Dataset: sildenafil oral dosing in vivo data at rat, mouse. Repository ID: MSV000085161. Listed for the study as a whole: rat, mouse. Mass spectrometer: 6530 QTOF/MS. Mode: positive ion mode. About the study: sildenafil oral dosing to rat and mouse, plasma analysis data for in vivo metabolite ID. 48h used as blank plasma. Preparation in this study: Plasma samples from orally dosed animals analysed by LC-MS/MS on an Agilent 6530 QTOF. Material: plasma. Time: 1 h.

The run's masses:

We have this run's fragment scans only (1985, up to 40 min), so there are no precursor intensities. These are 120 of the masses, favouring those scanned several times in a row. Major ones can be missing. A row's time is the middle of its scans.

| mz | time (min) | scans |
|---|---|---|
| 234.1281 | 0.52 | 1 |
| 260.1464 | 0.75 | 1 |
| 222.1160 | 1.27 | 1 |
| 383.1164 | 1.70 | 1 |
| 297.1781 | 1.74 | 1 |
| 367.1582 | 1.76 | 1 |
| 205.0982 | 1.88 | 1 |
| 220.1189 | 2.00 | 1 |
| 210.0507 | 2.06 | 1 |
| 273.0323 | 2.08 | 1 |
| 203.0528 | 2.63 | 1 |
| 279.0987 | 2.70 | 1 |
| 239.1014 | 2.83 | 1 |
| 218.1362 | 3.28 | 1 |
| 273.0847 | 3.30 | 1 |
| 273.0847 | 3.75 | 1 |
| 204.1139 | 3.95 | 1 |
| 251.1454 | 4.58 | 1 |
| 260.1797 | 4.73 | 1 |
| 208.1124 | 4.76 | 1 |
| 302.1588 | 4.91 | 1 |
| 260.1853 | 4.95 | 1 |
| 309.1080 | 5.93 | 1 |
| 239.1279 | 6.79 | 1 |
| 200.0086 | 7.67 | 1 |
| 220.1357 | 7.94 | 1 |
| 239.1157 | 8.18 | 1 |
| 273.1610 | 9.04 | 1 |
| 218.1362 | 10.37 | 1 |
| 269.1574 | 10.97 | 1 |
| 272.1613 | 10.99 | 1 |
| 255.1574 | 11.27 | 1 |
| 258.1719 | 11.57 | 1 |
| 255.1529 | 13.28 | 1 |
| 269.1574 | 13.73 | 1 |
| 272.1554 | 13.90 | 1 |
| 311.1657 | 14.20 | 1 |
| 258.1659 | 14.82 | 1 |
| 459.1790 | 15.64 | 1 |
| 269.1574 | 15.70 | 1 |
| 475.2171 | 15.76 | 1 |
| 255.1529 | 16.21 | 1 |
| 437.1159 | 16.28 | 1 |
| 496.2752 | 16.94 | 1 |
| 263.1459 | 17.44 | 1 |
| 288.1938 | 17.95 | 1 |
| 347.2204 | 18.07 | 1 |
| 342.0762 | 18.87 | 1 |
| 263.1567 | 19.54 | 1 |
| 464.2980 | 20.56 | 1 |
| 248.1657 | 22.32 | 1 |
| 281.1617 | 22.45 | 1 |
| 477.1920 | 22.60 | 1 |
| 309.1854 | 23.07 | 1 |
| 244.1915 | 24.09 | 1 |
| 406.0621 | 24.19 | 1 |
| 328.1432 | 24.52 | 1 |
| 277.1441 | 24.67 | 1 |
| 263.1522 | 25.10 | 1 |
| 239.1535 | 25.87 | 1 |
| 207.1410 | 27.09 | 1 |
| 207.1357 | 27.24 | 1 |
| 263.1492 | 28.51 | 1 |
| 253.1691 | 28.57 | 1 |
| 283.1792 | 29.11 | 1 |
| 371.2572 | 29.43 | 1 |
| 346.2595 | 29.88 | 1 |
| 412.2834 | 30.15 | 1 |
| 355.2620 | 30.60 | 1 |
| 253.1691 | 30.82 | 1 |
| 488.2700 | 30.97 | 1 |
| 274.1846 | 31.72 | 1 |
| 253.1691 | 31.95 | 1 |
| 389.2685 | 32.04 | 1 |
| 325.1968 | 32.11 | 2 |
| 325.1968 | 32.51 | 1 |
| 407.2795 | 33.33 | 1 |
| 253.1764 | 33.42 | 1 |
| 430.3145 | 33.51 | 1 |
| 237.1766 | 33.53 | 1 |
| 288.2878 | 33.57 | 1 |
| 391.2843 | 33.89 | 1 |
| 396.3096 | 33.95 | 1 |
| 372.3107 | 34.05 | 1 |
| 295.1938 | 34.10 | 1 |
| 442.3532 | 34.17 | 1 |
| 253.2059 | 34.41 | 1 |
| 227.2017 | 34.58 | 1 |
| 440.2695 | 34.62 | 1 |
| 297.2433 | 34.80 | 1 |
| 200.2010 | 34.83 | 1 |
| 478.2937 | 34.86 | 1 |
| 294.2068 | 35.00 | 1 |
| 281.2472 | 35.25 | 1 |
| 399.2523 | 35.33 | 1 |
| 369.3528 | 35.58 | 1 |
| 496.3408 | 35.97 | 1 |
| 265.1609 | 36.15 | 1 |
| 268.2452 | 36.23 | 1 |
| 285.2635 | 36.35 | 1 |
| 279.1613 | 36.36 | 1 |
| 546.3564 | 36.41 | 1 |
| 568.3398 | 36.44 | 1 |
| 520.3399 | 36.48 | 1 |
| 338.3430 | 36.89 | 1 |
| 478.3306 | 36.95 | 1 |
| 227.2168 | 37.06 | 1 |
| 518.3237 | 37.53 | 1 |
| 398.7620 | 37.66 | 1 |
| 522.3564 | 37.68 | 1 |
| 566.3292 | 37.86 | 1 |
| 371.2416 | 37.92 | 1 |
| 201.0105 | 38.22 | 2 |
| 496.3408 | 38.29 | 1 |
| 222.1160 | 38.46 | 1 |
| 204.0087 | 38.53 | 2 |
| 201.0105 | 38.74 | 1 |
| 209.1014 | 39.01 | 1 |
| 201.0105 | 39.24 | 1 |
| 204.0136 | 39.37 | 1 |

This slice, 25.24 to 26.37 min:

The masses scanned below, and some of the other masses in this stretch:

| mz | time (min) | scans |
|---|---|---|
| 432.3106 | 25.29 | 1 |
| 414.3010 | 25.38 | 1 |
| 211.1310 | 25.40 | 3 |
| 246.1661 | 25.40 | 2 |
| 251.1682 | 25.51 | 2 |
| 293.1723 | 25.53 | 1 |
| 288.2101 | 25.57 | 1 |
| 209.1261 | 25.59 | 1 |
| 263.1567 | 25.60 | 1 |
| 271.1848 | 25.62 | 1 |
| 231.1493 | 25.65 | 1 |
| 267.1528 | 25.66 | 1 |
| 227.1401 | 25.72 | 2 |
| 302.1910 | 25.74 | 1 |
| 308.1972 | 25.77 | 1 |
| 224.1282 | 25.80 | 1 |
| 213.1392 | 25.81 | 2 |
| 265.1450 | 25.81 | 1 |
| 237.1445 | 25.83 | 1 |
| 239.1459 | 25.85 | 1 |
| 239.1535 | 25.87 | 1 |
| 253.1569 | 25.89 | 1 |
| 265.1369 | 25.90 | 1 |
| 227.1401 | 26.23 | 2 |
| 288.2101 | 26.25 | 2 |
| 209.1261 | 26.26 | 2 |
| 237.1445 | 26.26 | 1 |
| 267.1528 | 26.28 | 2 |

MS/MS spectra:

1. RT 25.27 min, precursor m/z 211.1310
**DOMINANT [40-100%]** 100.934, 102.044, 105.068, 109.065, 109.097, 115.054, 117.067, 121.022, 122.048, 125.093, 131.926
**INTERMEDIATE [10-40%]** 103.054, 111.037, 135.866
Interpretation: Ion formula probably C10H20NaO3+. Some main peaks are unassigned, so the spectrum may be mixed.

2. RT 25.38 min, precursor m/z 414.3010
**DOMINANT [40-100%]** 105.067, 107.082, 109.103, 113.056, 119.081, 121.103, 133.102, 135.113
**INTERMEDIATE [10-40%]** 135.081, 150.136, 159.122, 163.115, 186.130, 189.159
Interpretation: Ion formula probably C26H40NO3+. Some main peaks are unassigned, so the spectrum may be mixed.

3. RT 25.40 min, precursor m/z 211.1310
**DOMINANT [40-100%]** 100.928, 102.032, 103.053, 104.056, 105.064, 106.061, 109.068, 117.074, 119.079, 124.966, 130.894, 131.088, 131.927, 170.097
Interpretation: No confident formula. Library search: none.

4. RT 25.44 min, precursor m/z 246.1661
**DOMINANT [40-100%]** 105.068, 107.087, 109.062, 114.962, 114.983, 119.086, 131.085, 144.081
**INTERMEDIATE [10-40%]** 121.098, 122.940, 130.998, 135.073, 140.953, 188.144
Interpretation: No confident formula. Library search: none.

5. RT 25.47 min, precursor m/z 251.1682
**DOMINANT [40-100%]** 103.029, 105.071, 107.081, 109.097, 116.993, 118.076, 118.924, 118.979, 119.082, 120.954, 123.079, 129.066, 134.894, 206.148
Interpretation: No confident formula. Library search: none.

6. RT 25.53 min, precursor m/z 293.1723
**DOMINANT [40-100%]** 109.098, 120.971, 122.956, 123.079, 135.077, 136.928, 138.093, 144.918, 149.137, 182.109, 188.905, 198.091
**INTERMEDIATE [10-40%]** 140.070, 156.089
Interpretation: No confident formula. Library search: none.

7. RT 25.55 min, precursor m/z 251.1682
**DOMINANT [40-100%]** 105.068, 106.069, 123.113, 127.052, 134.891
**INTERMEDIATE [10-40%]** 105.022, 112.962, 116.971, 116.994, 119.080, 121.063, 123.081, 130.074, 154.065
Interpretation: No confident formula. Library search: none.

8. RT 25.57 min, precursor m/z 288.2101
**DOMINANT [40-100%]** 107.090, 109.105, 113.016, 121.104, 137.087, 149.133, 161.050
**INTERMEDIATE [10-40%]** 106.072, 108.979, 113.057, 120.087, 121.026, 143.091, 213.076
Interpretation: No confident formula. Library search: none.

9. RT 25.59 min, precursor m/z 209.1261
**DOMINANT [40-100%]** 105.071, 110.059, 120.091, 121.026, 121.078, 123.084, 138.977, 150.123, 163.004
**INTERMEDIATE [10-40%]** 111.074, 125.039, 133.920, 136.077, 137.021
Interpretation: No confident formula. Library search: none.

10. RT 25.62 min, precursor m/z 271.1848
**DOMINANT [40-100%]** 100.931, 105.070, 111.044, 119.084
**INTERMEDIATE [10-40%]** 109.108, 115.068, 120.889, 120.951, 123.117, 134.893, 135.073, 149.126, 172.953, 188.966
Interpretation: Low-mass fragments fit 123.117 C9H15+. No confident formula. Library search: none.

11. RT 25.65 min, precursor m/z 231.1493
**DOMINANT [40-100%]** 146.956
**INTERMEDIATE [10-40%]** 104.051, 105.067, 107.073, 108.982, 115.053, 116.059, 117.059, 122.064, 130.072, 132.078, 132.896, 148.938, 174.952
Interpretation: No confident formula. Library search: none.

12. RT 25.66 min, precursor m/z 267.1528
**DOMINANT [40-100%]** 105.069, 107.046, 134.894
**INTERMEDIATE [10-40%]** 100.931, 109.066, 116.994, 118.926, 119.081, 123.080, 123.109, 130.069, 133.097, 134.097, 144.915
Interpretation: Low-mass fragments fit 133.097 C5H13N2O2+. No confident formula. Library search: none.

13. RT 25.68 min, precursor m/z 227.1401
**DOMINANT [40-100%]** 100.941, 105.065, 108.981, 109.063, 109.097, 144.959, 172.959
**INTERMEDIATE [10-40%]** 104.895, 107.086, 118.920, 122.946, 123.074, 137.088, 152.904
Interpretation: Low-mass fragments fit 107.086 C8H11+. No confident formula. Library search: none.

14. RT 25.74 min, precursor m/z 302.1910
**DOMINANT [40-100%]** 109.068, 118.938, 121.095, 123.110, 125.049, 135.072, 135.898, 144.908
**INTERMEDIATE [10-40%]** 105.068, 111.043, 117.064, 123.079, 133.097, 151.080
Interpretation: No confident formula. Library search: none.

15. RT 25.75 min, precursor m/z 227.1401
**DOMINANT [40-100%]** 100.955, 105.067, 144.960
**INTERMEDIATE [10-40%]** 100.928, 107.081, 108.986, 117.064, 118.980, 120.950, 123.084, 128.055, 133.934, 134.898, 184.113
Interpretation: Low-mass fragments fit 107.081 C3H11N2O2+. No confident formula. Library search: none.

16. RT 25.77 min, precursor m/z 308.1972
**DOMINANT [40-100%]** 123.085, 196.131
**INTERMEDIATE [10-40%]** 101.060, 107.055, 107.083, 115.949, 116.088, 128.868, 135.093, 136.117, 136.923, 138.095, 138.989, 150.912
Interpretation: Low-mass fragments fit 101.060 C5H9O2+. No confident formula. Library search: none.

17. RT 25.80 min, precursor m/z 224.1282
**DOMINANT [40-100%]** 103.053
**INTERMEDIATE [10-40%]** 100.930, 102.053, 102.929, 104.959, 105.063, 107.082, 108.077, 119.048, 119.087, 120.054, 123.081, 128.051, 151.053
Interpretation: Ion formula probably C12H18NO3+. This scan alone may not settle the call. Some main peaks are unassigned, so the spectrum may be mixed.

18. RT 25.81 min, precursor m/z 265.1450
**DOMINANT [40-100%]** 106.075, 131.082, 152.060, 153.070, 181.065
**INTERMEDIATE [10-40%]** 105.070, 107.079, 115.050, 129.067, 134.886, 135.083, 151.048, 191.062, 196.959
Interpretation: Ion formula probably C15H21O4+. This scan alone may not settle the call. Some main peaks are unassigned, so the spectrum may be mixed.

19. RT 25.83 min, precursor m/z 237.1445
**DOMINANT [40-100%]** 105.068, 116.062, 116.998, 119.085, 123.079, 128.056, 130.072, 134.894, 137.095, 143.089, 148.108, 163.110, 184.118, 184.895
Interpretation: No confident formula. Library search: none.

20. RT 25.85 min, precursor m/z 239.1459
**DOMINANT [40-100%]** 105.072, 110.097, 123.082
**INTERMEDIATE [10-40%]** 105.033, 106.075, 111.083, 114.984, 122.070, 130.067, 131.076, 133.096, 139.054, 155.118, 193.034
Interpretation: Low-mass fragments fit 155.118 C8H15N2O+. No confident formula. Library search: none.

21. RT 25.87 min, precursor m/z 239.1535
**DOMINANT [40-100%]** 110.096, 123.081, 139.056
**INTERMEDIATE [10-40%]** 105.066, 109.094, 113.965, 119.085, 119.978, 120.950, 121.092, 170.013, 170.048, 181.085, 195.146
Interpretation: Low-mass fragments fit 105.066 C3H9N2O2+. No confident formula. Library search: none.

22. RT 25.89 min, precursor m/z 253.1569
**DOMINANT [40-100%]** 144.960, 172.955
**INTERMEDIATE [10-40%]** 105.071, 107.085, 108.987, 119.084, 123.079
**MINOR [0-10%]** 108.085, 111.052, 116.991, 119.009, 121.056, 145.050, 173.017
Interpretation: Low-mass fragments fit 107.085 C8H11+. No confident formula. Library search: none.

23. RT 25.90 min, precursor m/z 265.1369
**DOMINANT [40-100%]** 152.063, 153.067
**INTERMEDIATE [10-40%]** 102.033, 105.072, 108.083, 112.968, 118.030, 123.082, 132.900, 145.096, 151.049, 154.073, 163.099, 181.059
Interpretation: Low-mass fragments fit 102.033 C7H4N+. No confident formula. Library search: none.

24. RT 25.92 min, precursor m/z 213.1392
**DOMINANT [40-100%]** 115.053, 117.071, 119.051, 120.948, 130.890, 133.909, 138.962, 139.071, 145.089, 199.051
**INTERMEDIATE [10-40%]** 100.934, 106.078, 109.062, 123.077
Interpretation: Ion formula probably C14H17N2+. Some main peaks are unassigned, so the spectrum may be mixed.

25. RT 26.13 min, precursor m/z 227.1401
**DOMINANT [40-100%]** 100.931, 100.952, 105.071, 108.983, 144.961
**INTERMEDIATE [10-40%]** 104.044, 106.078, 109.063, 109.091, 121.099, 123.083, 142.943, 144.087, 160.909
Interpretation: Ion formula probably C11H19N2O3+. Another ion of the same compound would help confirm this. Some main peaks are unassigned, so the spectrum may be mixed.

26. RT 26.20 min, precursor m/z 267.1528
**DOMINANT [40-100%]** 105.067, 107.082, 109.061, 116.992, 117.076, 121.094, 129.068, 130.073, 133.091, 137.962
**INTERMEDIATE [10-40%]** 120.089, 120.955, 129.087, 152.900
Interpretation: Neutral losses: C6H10O4 to 121.094. No confident formula. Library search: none.

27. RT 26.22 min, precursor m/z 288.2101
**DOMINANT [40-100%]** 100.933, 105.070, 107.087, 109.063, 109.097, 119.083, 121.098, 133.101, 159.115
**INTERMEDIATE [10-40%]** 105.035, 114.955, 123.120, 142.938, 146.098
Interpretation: No confident formula. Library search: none.

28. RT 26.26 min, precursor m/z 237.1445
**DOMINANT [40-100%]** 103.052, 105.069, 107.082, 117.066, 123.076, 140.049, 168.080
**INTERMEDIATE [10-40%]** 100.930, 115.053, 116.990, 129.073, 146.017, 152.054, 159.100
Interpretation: Low-mass fragments fit 117.066 C4H9N2O2+. No confident formula. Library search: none.

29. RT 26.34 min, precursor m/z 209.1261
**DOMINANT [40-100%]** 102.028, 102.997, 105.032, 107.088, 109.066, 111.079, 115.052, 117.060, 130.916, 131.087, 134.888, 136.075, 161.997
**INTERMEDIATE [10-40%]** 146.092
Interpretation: Low-mass fragments fit 146.092 C5H12N3O2+. No confident formula. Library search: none.

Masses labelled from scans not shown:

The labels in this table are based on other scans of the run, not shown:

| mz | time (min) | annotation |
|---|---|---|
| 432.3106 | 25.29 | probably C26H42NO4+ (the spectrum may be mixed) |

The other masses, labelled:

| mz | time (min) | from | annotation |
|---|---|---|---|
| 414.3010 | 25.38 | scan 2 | tentatively C26H40NO3+ (the spectrum may be mixed) |
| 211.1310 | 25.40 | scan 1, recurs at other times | tentatively C10H20NaO3+ (the spectrum may be mixed) (perhaps background, or a peak's tail) |
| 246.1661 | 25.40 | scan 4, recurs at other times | unlabelled (perhaps background, or a peak's tail) |
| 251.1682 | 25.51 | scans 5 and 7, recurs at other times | unlabelled (perhaps background, or a peak's tail) |
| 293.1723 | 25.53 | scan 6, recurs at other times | unlabelled (perhaps background, or a peak's tail) |
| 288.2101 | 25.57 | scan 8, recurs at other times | unlabelled (perhaps background, or a peak's tail) |
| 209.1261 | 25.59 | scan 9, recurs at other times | unlabelled (perhaps background, or a peak's tail) |
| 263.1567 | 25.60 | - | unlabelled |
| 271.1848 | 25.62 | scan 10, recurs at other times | unlabelled (perhaps background, or a peak's tail) |
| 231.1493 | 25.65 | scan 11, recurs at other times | unlabelled (perhaps background, or a peak's tail) |
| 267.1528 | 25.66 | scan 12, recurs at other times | unlabelled (perhaps background, or a peak's tail) |
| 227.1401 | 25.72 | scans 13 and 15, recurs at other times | unlabelled (perhaps background, or a peak's tail) |
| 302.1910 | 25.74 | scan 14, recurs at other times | unlabelled (perhaps background, or a peak's tail) |
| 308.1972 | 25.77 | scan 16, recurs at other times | unlabelled (perhaps background, or a peak's tail) |
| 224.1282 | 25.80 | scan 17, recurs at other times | tentatively C12H18NO3+ (the spectrum may be mixed) (perhaps background, or a peak's tail) |
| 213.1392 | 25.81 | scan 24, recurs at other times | tentatively C14H17N2+ (the spectrum may be mixed) (perhaps background, or a peak's tail) |
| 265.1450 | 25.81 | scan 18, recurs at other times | tentatively C15H21O4+ (the spectrum may be mixed) (perhaps background, or a peak's tail) |
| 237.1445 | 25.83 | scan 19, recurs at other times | unlabelled (perhaps background, or a peak's tail) |
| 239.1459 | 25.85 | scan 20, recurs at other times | unlabelled (perhaps background, or a peak's tail) |
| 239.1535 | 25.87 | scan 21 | unlabelled |
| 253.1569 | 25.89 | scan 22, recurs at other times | unlabelled (perhaps background, or a peak's tail) |
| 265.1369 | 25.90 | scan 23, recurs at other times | unlabelled (perhaps background, or a peak's tail) |
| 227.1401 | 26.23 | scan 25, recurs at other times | tentatively C11H19N2O3+ (the spectrum may be mixed) (perhaps background, or a peak's tail) |
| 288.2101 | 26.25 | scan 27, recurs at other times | unlabelled (perhaps background, or a peak's tail) |
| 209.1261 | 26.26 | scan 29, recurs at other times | unlabelled (perhaps background, or a peak's tail) |
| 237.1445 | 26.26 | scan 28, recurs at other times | unlabelled (perhaps background, or a peak's tail) |
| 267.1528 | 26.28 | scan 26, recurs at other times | unlabelled (perhaps background, or a peak's tail) |